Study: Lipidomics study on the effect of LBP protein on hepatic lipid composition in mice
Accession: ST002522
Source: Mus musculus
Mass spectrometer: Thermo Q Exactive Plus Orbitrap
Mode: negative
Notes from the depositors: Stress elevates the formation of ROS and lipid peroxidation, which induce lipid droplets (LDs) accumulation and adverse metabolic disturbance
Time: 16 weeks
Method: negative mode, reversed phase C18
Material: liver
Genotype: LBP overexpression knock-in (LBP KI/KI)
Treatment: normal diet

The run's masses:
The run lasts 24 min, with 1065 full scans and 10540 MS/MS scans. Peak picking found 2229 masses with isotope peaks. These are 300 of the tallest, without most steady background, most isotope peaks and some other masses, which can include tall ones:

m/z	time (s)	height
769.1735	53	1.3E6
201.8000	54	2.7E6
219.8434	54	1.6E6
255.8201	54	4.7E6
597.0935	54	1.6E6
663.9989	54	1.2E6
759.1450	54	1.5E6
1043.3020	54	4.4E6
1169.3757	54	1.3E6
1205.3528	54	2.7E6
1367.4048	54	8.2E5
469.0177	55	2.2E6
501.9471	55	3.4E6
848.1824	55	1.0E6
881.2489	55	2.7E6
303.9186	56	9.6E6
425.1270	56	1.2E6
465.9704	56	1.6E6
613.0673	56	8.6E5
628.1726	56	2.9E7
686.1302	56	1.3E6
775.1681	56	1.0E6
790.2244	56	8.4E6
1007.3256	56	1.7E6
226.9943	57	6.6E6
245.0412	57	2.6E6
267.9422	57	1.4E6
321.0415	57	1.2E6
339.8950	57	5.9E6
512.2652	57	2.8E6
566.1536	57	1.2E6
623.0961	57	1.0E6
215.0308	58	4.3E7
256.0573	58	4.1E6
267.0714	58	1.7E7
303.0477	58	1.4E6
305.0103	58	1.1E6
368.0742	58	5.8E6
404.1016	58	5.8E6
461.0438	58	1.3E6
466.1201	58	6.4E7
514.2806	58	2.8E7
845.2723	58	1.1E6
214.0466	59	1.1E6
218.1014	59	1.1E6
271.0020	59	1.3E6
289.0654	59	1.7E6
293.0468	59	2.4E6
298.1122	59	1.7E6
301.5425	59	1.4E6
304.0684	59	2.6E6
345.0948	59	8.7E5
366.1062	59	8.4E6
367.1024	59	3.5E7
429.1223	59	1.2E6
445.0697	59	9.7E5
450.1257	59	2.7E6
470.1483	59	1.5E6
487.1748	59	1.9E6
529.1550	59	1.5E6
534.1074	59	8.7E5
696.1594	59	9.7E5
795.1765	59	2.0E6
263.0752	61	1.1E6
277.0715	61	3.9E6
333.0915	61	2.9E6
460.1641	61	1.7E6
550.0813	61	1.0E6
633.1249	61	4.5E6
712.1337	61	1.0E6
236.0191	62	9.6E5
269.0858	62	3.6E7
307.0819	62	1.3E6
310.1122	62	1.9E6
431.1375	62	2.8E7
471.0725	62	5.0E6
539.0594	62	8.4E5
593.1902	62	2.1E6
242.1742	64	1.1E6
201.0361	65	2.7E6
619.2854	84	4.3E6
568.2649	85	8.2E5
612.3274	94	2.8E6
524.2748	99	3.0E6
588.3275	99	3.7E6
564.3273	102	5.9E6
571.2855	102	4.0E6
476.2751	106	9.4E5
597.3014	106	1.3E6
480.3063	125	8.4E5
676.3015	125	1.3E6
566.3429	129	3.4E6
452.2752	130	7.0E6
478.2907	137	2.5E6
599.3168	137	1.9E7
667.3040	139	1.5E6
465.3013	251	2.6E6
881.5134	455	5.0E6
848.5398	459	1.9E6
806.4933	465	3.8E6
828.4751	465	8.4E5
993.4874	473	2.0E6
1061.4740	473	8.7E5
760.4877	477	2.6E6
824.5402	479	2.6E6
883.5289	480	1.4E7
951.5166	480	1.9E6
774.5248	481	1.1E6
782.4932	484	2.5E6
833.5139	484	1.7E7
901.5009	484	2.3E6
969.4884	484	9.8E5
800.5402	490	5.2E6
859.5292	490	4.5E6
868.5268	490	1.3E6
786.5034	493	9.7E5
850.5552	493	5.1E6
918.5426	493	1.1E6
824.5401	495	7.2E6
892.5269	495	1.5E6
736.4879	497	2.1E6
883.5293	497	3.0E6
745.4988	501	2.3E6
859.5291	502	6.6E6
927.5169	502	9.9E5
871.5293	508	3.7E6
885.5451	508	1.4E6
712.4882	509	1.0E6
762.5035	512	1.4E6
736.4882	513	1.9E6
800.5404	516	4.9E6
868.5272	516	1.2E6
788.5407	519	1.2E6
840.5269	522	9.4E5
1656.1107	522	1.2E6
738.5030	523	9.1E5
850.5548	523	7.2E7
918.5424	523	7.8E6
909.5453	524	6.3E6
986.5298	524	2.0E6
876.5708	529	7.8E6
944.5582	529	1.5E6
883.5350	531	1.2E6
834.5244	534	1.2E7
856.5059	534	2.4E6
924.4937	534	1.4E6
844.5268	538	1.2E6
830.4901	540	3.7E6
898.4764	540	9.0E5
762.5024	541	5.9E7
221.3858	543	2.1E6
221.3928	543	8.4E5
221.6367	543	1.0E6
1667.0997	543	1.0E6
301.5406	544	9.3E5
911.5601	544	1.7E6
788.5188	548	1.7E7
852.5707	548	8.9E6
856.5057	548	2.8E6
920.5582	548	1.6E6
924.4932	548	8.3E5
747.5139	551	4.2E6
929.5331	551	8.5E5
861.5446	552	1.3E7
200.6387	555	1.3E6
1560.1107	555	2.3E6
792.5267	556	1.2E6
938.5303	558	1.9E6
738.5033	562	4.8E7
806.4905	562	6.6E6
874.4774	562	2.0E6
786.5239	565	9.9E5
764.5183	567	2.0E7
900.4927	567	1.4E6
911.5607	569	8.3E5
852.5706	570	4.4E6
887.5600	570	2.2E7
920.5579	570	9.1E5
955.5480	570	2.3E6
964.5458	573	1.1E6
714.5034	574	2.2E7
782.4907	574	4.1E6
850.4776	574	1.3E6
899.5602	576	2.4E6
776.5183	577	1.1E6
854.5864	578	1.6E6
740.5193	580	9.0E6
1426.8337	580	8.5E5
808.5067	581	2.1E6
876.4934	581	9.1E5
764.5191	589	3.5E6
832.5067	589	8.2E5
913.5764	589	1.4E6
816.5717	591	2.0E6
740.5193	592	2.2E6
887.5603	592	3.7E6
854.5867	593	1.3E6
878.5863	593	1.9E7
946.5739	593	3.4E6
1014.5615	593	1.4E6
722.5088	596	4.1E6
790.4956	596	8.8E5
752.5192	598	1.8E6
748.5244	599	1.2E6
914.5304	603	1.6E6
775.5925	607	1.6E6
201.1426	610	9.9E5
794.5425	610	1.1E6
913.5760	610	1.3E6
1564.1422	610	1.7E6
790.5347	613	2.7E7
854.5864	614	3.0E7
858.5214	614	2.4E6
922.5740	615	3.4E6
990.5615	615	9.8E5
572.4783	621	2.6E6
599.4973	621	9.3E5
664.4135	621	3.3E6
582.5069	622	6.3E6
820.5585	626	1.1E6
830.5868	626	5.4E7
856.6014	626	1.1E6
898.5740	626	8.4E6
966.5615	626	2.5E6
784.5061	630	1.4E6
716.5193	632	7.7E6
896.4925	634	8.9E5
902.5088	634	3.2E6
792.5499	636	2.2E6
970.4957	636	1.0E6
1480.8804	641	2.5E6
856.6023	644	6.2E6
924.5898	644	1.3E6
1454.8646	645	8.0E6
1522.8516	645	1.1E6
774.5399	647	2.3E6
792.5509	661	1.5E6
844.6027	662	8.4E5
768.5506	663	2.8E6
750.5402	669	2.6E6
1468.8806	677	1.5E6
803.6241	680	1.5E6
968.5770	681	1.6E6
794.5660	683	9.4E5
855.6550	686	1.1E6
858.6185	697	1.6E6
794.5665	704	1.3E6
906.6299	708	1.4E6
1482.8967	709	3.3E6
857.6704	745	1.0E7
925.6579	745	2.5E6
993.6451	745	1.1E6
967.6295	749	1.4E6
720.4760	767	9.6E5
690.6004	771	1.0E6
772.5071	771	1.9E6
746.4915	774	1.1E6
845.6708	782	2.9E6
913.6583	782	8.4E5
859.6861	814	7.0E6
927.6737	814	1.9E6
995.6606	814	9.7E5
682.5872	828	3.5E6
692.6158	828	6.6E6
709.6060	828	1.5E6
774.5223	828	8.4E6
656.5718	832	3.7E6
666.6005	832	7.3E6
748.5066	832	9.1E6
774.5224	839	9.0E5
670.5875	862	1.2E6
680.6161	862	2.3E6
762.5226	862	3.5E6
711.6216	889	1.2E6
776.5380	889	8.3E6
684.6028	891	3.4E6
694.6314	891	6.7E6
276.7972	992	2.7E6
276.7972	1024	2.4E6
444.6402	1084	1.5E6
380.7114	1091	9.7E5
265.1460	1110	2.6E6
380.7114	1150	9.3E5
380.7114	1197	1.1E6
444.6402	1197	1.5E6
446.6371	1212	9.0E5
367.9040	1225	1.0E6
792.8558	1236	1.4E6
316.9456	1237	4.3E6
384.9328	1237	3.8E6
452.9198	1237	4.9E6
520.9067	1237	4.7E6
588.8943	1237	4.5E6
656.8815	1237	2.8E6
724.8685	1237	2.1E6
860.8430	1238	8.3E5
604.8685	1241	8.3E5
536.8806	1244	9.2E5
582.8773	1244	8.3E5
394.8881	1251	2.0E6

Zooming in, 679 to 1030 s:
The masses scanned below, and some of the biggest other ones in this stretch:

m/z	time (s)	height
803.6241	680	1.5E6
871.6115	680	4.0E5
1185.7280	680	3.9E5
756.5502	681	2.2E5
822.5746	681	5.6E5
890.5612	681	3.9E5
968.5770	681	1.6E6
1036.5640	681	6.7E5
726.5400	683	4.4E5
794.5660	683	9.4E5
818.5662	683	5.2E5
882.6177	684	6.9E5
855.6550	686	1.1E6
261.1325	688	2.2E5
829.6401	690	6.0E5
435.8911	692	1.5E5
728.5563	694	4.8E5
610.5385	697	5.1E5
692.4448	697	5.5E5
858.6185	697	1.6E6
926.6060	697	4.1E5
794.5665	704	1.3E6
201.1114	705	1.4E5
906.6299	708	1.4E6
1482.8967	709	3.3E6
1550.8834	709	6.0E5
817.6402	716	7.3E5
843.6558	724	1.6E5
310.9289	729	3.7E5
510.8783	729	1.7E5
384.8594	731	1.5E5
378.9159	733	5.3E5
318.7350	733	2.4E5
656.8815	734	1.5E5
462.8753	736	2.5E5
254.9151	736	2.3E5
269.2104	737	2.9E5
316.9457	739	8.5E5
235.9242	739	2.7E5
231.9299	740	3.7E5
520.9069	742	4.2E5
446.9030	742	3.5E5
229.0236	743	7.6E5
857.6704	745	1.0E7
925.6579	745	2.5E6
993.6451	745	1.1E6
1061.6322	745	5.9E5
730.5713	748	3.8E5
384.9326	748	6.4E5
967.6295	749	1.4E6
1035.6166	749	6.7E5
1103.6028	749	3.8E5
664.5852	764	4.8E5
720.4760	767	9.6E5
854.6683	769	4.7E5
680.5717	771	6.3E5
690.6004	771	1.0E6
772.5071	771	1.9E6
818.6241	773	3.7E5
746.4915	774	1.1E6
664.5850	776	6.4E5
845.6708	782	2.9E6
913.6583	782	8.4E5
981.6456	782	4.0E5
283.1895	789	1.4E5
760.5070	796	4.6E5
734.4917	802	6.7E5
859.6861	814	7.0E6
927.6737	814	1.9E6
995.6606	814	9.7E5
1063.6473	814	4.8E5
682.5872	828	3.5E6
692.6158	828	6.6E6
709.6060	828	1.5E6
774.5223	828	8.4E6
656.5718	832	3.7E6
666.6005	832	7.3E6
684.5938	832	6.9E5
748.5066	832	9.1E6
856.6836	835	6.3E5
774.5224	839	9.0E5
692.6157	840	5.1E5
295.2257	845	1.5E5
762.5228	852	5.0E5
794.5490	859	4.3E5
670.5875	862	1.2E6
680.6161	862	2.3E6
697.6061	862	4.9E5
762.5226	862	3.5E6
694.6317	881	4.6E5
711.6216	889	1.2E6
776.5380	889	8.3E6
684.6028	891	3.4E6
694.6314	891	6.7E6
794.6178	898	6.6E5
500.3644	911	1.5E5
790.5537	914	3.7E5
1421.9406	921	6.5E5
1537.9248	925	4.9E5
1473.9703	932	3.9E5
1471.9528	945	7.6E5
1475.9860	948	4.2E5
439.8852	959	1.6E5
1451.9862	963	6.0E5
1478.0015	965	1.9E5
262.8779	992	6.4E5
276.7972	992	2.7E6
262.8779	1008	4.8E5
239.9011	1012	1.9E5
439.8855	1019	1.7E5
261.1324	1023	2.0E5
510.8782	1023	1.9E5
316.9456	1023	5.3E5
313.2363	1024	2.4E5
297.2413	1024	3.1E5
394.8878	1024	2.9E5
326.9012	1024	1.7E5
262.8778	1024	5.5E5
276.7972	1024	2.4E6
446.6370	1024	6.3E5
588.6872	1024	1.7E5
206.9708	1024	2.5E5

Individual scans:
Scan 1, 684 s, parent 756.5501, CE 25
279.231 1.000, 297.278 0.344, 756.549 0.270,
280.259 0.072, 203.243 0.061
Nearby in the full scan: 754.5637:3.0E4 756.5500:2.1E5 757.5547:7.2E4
C42H79NO8P-; most likely C42H80NO8P as [M-H]-. No structure assigned. Estimated probability 0.85. Class: Glycerophospholipids.
Peak formulas, by exact mass:
756.549 = C42H79NO8P- precursor
297.278 = C19H37O2-
279.231 = C18H31O2-

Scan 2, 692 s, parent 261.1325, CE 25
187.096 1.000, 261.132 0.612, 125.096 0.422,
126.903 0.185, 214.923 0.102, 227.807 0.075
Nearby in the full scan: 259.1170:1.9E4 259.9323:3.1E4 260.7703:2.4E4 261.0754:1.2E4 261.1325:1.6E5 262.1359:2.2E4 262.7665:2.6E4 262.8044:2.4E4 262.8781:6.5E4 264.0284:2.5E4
Formula candidates: C12H21O6-, score 0.83. If C12H21O6-: assigned ions: 187.096 C9H15O4-, 125.096 C8H13O-. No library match.

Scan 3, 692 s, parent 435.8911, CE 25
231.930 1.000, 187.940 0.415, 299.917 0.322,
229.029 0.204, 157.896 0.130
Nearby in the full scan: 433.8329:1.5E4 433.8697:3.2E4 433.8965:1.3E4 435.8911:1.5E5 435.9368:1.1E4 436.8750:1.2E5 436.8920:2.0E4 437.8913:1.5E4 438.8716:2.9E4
Likely inorganic or metal-containing ion. Estimated probability 0.80.

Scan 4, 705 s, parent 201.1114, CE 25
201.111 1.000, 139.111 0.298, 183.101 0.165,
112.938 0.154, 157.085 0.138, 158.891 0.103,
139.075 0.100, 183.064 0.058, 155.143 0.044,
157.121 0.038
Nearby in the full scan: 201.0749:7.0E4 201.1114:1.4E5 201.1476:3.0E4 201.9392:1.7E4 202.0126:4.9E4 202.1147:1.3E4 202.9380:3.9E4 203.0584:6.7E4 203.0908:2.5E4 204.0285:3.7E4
Best ion formula, uncertain: C10H17O4-. Estimated probability 0.69.
Peak formulas, by exact mass:
201.111 = C10H17O4- precursor
183.101 = C10H15O3- loss of H2O
157.121 = C9H17O2- loss of CO2
157.085 = C8H13O3- loss of C2H4O
139.111 = C9H15O- loss of CH2O3
139.075 = C8H11O2- loss of C2H6O2

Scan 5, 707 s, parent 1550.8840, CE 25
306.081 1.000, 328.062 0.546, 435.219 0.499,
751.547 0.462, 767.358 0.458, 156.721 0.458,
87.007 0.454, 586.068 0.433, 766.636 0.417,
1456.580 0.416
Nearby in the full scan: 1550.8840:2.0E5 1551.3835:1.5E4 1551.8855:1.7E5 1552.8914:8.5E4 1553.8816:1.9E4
Best ion formula, uncertain: C74H133N3NaO29-. This ion alone may not settle the call. Some main peaks are unassigned, so the spectrum may be mixed.

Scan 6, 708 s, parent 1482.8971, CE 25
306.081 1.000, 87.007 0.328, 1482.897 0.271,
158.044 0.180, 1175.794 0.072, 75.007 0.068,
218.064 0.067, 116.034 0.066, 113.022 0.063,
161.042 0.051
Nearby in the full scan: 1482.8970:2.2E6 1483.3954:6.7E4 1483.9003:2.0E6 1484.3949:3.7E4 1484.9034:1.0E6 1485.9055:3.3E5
[M-H]- of C73H133N3O27; a weak lead is CCCCCCCCCCCCCC=CC(O)C(COC1OC(CO)C(OC2OC(CO)C(OC3OC(CO)C(O)C(O)C3NC(C)=O)C(OC3(C(=O)O)CC(O)C(NC(=O)CO)C(C(O)C(O)CO)O3)C2O)C(O)C1O)NC(=O)CCCCCCCCCCCCCCCCCCCCCCC or something close to it. Estimated probability 0.52.
Candidates for C73H133N3O27 [M-H]-, with the chance of each:
CCCCCCCCCCCCCC=CC(O)C(COC1OC(CO)C(OC2OC(CO)C(OC3OC(CO)C(O)C(O)C3NC(C)=O)C(OC3(C(=O)O)CC(O)C(NC(=O)CO)C(C(O)C(O)CO)O3)C2O)C(O)C1O)NC(=O)CCCCCCCCCCCCCCCCCCCCCCC: 36%
none of these: 64%
Peak formulas, by exact mass:
1482.897 = C73H132N3O27- precursor
1175.794 = C63H115O19-
306.081 = C11H16NO9-
158.044 = C6H8NO4-
116.034 = C4H6NO3-

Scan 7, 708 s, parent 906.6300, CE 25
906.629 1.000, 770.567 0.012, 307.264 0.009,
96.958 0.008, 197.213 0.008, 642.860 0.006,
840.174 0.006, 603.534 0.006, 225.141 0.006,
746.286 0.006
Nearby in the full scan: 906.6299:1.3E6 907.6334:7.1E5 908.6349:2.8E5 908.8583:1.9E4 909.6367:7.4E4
Best ion formula, uncertain: C48H92NO12S-.

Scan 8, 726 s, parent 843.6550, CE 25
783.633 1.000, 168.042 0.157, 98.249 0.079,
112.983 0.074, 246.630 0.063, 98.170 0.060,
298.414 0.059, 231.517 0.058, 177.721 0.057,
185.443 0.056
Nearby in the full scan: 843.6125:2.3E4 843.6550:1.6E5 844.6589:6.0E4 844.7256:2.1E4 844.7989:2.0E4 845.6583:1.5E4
Lipid SM 41:2;O2 (C46H91N2O6P, [M+HCOO]-); chains and positions are not fixed. Estimated probability 0.99.
Peak formulas, by exact mass:
783.633 = C45H88N2O6P- loss of C2H4O2
168.042 = C4H11NO4P-

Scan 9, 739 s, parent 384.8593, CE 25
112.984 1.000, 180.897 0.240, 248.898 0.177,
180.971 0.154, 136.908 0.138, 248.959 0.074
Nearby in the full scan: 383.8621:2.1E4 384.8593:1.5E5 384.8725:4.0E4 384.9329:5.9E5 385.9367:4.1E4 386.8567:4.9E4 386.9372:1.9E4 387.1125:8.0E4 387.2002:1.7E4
Likely inorganic or metal-containing ion. Estimated probability 0.80. The spectrum may be mixed.

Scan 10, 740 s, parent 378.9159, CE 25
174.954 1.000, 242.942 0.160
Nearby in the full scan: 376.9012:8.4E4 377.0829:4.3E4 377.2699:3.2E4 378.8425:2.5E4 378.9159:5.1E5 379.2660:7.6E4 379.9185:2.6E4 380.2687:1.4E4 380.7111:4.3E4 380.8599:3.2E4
Likely inorganic or metal-containing ion. Estimated probability 0.80.

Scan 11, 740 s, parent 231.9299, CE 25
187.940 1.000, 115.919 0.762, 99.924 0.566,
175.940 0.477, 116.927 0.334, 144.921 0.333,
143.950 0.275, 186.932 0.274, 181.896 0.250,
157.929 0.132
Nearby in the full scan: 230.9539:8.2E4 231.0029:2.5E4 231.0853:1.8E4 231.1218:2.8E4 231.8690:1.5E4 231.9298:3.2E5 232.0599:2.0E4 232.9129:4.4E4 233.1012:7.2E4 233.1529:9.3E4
Likely inorganic or metal-containing ion. Estimated probability 0.80.

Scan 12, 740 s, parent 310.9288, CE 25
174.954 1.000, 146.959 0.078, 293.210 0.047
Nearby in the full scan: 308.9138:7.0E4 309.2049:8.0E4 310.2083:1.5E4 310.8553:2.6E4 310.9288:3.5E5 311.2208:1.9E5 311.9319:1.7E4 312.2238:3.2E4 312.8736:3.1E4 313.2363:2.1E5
Likely inorganic or metal-containing ion. Estimated probability 0.80.

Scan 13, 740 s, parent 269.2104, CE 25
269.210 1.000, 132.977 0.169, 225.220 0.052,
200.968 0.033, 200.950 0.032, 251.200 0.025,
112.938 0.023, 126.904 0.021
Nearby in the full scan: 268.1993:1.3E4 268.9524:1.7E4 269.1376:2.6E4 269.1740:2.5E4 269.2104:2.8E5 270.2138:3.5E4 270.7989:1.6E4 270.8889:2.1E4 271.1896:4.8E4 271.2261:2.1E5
Best ion formula, uncertain: C16H29O3-. A better scan would help confirm this.

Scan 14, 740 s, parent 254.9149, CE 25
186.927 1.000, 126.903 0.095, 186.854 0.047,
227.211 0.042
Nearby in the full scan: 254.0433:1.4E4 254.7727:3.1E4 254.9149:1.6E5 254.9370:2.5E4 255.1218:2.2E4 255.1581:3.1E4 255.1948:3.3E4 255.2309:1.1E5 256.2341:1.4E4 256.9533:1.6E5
Likely inorganic or metal-containing ion. Estimated probability 0.80. The spectrum may be mixed.

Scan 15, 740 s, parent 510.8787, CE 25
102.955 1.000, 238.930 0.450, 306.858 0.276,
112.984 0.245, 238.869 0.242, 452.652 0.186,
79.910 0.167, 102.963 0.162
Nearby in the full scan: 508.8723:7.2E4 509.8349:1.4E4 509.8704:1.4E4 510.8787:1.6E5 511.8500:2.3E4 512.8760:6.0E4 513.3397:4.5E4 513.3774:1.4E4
Likely inorganic or metal-containing ion. Estimated probability 0.80.

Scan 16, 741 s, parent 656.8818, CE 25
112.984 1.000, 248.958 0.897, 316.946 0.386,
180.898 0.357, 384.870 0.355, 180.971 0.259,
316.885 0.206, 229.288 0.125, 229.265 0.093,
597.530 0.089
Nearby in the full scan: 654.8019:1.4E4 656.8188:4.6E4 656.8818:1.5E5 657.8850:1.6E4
Likely inorganic or metal-containing ion. Estimated probability 0.80.

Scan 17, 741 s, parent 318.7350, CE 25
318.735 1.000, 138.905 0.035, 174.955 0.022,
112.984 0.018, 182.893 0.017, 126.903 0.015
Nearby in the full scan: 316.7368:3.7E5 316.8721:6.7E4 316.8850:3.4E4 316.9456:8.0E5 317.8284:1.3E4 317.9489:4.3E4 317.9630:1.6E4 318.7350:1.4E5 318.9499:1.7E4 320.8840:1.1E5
Likely inorganic or metal-containing ion. Estimated probability 0.80.

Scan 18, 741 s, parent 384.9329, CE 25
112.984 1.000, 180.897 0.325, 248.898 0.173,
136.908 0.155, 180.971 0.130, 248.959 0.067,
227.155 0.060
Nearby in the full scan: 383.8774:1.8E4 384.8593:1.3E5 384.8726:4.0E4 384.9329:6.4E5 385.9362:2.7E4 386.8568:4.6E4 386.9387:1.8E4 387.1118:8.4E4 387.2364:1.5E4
Likely inorganic or metal-containing ion. Estimated probability 0.80.

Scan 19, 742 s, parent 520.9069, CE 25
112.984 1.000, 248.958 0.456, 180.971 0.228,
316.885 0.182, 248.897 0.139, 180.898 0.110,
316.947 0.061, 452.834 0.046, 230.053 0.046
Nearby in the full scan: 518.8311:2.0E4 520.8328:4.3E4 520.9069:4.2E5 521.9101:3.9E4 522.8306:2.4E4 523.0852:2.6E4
Likely inorganic or metal-containing ion. Estimated probability 0.80.

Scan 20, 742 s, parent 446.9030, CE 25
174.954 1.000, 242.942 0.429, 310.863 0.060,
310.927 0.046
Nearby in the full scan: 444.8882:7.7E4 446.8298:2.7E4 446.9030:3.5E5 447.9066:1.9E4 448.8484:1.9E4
Likely inorganic or metal-containing ion. Estimated probability 0.80.

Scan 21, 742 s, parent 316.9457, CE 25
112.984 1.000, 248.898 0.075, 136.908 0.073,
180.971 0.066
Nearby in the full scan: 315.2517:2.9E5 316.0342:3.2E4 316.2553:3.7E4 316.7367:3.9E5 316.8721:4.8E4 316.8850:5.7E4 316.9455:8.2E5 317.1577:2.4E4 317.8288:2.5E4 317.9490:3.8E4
Likely inorganic or metal-containing ion. Estimated probability 0.80.

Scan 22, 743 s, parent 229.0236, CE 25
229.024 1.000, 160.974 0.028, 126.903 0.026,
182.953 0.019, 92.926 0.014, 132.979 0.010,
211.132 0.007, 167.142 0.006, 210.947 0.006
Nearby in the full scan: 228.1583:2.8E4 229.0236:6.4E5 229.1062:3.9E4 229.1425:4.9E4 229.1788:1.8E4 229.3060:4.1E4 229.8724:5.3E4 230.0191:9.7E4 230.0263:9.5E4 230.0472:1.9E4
Likely inorganic or metal-containing ion. Estimated probability 0.80.

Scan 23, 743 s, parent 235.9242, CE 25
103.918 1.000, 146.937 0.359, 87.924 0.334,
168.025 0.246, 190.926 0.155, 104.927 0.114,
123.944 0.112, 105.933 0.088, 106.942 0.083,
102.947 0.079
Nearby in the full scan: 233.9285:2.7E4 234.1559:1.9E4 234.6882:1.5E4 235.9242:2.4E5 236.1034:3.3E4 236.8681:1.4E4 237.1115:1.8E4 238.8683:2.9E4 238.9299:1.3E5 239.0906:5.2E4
Likely inorganic or metal-containing ion. Estimated probability 0.80.

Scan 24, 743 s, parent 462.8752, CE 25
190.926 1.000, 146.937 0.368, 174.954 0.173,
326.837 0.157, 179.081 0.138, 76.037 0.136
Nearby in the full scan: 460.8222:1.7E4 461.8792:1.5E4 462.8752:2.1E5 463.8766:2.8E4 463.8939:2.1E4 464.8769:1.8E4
Likely inorganic or metal-containing ion. Estimated probability 0.80.

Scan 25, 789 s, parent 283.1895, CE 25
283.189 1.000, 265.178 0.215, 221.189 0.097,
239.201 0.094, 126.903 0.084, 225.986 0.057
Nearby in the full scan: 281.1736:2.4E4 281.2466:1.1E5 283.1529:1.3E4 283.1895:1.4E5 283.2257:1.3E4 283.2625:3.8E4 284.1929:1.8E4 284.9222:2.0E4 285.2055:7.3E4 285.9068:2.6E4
C16H27O4-; most likely C16H28O4 as [M-H]-. No structure assigned.

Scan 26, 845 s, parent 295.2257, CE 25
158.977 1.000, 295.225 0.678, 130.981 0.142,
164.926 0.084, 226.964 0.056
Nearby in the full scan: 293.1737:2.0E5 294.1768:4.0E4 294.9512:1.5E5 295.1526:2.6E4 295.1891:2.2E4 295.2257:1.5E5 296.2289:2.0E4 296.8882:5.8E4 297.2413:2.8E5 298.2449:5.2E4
Likely inorganic or metal-containing ion. Estimated probability 0.80. The spectrum may be mixed.

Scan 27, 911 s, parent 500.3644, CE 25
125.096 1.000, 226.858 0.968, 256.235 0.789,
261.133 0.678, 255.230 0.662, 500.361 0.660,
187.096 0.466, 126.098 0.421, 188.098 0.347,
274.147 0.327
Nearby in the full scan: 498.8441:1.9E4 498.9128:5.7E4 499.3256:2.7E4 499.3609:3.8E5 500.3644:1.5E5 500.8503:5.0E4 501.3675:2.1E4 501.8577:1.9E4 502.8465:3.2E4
Ion formula C28H51O7-; adduct and structure open. What was isolated is the M+1 isotope of that ion.

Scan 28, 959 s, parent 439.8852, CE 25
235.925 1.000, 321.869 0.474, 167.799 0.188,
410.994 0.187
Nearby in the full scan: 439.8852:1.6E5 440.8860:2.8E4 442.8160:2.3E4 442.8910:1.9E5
Likely inorganic or metal-containing ion. Estimated probability 0.65.

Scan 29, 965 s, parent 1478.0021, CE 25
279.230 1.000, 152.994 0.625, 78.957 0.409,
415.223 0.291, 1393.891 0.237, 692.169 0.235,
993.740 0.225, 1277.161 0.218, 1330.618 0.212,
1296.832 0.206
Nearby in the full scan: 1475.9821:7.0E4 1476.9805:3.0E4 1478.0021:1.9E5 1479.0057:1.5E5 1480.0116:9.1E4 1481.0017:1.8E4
Best ion formula, uncertain: C83H147O17P2-. Estimated probability 0.56.
Peak formulas, by exact mass:
415.223 = C21H36O6P-
279.230 = C18H31O2-
152.994 = C3H6O5P-

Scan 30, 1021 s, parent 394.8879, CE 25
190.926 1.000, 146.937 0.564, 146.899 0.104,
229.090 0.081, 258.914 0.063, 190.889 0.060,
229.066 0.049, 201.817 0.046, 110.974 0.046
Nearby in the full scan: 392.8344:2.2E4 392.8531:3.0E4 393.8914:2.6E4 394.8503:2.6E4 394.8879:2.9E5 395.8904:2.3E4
Likely inorganic or metal-containing ion. Estimated probability 0.80.

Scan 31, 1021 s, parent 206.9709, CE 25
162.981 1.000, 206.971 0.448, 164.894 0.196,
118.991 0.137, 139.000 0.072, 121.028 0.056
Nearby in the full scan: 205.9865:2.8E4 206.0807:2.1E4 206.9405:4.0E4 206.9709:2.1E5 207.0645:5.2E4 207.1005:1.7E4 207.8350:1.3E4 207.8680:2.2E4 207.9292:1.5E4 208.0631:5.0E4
Likely inorganic or metal-containing ion. Estimated probability 0.80.

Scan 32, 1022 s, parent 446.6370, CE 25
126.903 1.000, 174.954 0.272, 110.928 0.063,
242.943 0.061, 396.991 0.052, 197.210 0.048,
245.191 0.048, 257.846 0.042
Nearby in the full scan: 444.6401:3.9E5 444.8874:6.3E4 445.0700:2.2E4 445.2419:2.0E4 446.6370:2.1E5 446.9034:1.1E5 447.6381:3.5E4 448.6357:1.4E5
Likely inorganic or metal-containing ion. A better scan would help confirm this. Estimated probability 0.78.

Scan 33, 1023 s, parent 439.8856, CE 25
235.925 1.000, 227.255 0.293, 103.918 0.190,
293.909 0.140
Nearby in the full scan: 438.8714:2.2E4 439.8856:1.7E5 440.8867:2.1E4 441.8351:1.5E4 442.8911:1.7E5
Likely inorganic or metal-containing ion. Estimated probability 0.65.

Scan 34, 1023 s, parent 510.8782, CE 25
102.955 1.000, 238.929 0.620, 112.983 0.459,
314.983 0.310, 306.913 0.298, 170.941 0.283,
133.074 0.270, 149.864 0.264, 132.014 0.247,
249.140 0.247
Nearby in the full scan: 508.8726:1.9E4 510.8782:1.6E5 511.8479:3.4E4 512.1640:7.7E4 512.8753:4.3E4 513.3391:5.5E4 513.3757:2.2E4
Likely inorganic or metal-containing ion. Estimated probability 0.80.

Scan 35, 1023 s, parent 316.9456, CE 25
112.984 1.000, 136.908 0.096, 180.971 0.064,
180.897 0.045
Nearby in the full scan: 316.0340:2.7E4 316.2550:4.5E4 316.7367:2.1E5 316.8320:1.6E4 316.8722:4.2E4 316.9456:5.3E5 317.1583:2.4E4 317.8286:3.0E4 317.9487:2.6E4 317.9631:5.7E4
Likely inorganic or metal-containing ion. Estimated probability 0.80.

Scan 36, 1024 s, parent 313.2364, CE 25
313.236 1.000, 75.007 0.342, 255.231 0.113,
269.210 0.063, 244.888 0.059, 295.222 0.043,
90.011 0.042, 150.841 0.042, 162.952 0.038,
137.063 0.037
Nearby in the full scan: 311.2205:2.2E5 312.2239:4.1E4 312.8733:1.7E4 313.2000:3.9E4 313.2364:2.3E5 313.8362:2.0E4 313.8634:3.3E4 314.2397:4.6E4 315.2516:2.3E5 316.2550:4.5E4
Best ion formula, uncertain: C18H33O4-.

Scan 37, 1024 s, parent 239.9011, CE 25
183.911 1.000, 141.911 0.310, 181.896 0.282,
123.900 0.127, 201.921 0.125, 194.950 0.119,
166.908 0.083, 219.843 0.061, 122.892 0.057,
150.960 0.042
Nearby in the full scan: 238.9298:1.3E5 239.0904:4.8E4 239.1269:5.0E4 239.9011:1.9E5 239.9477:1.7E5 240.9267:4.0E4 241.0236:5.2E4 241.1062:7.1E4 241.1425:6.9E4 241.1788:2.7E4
Likely inorganic or metal-containing ion. Estimated probability 0.80.

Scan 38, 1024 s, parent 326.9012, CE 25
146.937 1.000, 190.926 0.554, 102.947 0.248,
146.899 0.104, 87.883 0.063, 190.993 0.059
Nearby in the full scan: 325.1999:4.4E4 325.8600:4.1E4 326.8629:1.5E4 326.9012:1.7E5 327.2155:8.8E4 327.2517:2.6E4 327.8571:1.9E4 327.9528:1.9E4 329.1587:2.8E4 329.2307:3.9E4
Likely inorganic or metal-containing ion. Estimated probability 0.80.

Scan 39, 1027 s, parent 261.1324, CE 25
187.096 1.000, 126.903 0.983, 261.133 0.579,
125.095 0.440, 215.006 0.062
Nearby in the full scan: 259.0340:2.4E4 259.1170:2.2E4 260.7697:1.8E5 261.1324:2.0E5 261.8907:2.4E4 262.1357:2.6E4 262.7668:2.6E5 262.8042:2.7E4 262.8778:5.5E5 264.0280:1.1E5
Best ion formula, uncertain: C12H21O6-. A better scan would help confirm this. Estimated probability 0.83.
Peak formulas, by exact mass:
261.133 = C12H21O6- precursor
187.096 = C9H15O4- loss of C3H6O2
125.095 = C8H13O-

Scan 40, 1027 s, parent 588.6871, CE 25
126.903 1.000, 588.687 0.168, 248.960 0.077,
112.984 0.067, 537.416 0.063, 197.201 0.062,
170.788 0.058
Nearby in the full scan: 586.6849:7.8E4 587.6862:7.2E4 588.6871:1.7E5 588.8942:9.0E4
Likely inorganic or metal-containing ion. Estimated probability 0.80.

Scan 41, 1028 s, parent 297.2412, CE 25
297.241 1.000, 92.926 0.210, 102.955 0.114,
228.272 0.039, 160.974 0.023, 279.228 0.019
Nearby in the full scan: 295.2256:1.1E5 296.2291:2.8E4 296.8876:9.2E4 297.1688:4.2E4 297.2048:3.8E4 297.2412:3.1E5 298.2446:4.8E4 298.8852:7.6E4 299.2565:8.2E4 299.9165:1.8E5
Likely inorganic or metal-containing ion. Estimated probability 0.80.

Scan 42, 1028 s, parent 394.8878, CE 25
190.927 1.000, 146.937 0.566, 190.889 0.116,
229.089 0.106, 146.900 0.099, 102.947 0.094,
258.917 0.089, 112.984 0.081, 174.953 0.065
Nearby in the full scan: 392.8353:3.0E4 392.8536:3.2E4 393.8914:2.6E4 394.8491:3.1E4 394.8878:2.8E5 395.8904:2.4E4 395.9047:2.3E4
Likely inorganic or metal-containing ion. Estimated probability 0.80.

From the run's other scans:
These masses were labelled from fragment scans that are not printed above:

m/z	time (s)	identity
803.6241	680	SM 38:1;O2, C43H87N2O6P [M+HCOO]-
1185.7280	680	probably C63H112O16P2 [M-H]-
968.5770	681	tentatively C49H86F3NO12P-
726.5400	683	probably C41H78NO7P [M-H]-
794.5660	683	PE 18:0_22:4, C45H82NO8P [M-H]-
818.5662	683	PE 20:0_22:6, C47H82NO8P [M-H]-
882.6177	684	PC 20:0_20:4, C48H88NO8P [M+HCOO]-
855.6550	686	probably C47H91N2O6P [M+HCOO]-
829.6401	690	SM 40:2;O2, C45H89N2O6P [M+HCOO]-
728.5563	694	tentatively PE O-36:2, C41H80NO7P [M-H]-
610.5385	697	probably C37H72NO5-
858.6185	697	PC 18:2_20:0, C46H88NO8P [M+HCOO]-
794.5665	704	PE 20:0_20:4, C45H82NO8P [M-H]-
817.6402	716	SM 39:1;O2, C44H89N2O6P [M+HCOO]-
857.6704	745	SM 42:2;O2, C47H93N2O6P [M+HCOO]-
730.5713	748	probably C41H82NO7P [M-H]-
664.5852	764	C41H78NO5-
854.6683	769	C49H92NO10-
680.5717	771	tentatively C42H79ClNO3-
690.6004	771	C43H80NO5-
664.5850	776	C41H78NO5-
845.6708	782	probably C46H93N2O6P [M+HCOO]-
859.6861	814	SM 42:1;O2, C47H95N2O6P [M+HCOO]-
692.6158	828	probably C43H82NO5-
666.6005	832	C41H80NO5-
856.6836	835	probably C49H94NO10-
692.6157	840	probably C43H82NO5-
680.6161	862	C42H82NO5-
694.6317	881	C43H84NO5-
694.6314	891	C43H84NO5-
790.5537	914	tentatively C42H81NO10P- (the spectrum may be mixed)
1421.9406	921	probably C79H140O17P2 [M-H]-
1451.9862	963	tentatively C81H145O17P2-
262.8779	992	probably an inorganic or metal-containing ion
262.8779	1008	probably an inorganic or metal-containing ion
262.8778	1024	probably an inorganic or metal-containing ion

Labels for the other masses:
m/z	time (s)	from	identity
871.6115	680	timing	probably [M+HCOO+HCOONa]- of the molecule that gives 803.6241 (SM 38:1;O2)
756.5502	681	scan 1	probably C42H80NO8P [M-H]-
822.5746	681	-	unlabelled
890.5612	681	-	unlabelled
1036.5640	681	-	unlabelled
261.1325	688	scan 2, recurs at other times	unlabelled (perhaps background, or a peak's tail)
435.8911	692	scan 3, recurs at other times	probably an inorganic or metal-containing ion (perhaps background, or a peak's tail)
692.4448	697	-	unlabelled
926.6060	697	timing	probably [M+HCOO+HCOONa]- of the molecule that gives 858.6185 (PC 18:2_20:0)
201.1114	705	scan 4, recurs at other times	tentatively C10H17O4- (perhaps background, or a peak's tail)
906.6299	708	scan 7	tentatively C48H92NO12S-
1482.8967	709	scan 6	tentatively CCCCCCCCCCCCCC=CC(O)C(COC1OC(CO)C(OC2OC(CO)C(OC3OC(CO)C(O)C(O)C3NC(C)=O)C(OC3(C(=O)O)CC(O)C(NC(=O)CO)C(C(O)C(O)CO)O3)C2O)C(O)C1O)NC(=O)CCCCCCCCCCCCCCCCCCCCCCC or an isomer, C73H133N3O27 [M-H]-
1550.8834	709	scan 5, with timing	probably [M-H+HCOONa]- of the molecule that gives 1482.8967 (C73H133N3O27)
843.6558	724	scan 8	SM 41:2;O2, C46H91N2O6P [M+HCOO]-
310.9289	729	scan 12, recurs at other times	probably an inorganic or metal-containing ion (perhaps background, or a peak's tail)
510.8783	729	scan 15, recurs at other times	probably an inorganic or metal-containing ion (perhaps background, or a peak's tail)
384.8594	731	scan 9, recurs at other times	probably an inorganic or metal-containing ion (perhaps background, or a peak's tail)
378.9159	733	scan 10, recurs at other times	probably an inorganic or metal-containing ion (perhaps background, or a peak's tail)
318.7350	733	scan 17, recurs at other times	probably an inorganic or metal-containing ion (perhaps background, or a peak's tail)
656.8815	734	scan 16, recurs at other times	probably an inorganic or metal-containing ion (perhaps background, or a peak's tail)
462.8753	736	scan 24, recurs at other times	probably an inorganic or metal-containing ion (perhaps background, or a peak's tail)
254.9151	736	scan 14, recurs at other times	probably an inorganic or metal-containing ion (perhaps background, or a peak's tail)
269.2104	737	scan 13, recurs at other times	tentatively C16H29O3- (perhaps background, or a peak's tail)
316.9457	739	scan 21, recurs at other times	probably an inorganic or metal-containing ion (perhaps background, or a peak's tail)
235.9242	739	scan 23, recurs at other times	probably an inorganic or metal-containing ion (perhaps background, or a peak's tail)
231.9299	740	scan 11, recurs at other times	probably an inorganic or metal-containing ion (perhaps background, or a peak's tail)
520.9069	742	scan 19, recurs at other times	probably an inorganic or metal-containing ion (perhaps background, or a peak's tail)
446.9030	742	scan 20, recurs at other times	probably an inorganic or metal-containing ion (perhaps background, or a peak's tail)
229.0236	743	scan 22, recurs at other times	probably an inorganic or metal-containing ion (perhaps background, or a peak's tail)
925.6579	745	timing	probably [M+HCOO+HCOONa]- of the molecule that gives 857.6704 (SM 42:2;O2)
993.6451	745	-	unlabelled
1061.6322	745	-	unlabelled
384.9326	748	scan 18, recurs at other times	probably an inorganic or metal-containing ion (perhaps background, or a peak's tail)
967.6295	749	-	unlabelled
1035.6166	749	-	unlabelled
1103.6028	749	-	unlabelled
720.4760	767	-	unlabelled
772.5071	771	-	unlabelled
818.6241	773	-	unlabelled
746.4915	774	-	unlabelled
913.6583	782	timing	probably [M+HCOO+HCOONa]- of the molecule that gives 845.6708 (C46H93N2O6P)
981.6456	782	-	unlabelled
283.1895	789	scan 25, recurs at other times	probably C16H28O4 [M-H]- (perhaps background, or a peak's tail)
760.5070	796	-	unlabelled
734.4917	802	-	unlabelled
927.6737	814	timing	probably [M+HCOO+HCOONa]- of the molecule that gives 859.6861 (SM 42:1;O2)
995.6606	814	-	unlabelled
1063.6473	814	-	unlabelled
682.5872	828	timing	probably [M+Cl]- of the molecule that gives 692.6158 (C42H81NO3)
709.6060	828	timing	probably [M+NO3]- of the molecule that gives 692.6158 (C42H81NO3)
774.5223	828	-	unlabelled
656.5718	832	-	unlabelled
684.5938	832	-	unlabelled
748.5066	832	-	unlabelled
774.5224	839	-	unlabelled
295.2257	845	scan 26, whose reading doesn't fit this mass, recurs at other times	unlabelled (perhaps background, or a peak's tail)
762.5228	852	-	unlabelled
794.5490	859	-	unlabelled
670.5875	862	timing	probably [M+Cl]- of the molecule that gives 680.6161 (C41H81NO3)
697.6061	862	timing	probably [M+NO3]- of the molecule that gives 680.6161 (C41H81NO3)
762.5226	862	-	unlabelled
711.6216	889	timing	probably [M+NO3]- of the molecule that gives 694.6314 (C42H83NO3)
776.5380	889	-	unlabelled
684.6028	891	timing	probably [M+Cl]- of the molecule that gives 694.6314 (C42H83NO3)
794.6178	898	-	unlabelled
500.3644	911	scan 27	perhaps an isotope peak of C28H51O7-
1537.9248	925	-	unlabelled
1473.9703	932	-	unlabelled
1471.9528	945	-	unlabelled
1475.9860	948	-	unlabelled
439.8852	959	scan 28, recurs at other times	probably an inorganic or metal-containing ion (perhaps background, or a peak's tail)
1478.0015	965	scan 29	tentatively C83H147O17P2-
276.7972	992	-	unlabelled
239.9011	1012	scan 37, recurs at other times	probably an inorganic or metal-containing ion (perhaps background, or a peak's tail)
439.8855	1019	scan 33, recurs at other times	probably an inorganic or metal-containing ion (perhaps background, or a peak's tail)
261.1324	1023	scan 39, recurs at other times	tentatively C12H21O6- (perhaps background, or a peak's tail)
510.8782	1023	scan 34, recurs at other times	probably an inorganic or metal-containing ion (perhaps background, or a peak's tail)
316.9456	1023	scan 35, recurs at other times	probably an inorganic or metal-containing ion (perhaps background, or a peak's tail)
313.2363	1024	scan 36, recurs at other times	tentatively C18H33O4- (perhaps background, or a peak's tail)
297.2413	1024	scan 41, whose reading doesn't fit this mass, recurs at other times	unlabelled (perhaps background, or a peak's tail)
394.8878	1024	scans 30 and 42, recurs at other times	probably an inorganic or metal-containing ion (perhaps background, or a peak's tail)
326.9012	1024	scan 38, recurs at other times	probably an inorganic or metal-containing ion (perhaps background, or a peak's tail)
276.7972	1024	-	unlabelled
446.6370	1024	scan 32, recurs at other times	probably an inorganic or metal-containing ion (perhaps background, or a peak's tail)
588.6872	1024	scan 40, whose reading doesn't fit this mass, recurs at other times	unlabelled (perhaps background, or a peak's tail)
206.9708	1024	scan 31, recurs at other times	probably an inorganic or metal-containing ion (perhaps background, or a peak's tail)

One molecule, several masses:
- At 680 s, 2 masses probably come from one molecule, SM 38:1;O2 (C43H87N2O6P): 803.6241 [M+HCOO]- and 871.6115 [M+HCOO+HCOONa]-.
- At 697 s, 2 masses probably come from one molecule, PC 18:2_20:0 (C46H88NO8P): 858.6185 [M+HCOO]- and 926.6060 [M+HCOO+HCOONa]-.
- At 709 s, 2 masses probably come from one molecule, tentatively CCCCCCCCCCCCCC=CC(O)C(COC1OC(CO)C(OC2OC(CO)C(OC3OC(CO)C(O)C(O)C3NC(C)=O)C(OC3(C(=O)O)CC(O)C(NC(=O)CO)C(C(O)C(O)CO)O3)C2O)C(O)C1O)NC(=O)CCCCCCCCCCCCCCCCCCCCCCC or an isomer (C73H133N3O27): 1482.8967 [M-H]- and 1550.8834 [M-H+HCOONa]-.
- At 745 s, 2 masses probably come from one molecule, SM 42:2;O2 (C47H93N2O6P): 857.6704 [M+HCOO]- and 925.6579 [M+HCOO+HCOONa]-.
- At 782 s, 2 masses probably come from one molecule, C46H93N2O6P: 845.6708 [M+HCOO]- and 913.6583 [M+HCOO+HCOONa]-.
- At 814 s, 2 masses probably come from one molecule, SM 42:1;O2 (C47H95N2O6P): 859.6861 [M+HCOO]- and 927.6737 [M+HCOO+HCOONa]-.
- At 828 s, 3 masses probably come from one molecule, C42H81NO3: 692.6158 [M+HCOO]-, 682.5872 [M+Cl]- and 709.6060 [M+NO3]-.
- At 862 s, 3 masses probably come from one molecule, C41H81NO3: 680.6161 [M+HCOO]-, 670.5875 [M+Cl]- and 697.6061 [M+NO3]-.
- At 891 s, 3 masses probably come from one molecule, C42H83NO3: 694.6314 [M+HCOO]-, 684.6028 [M+Cl]- and 711.6216 [M+NO3]-.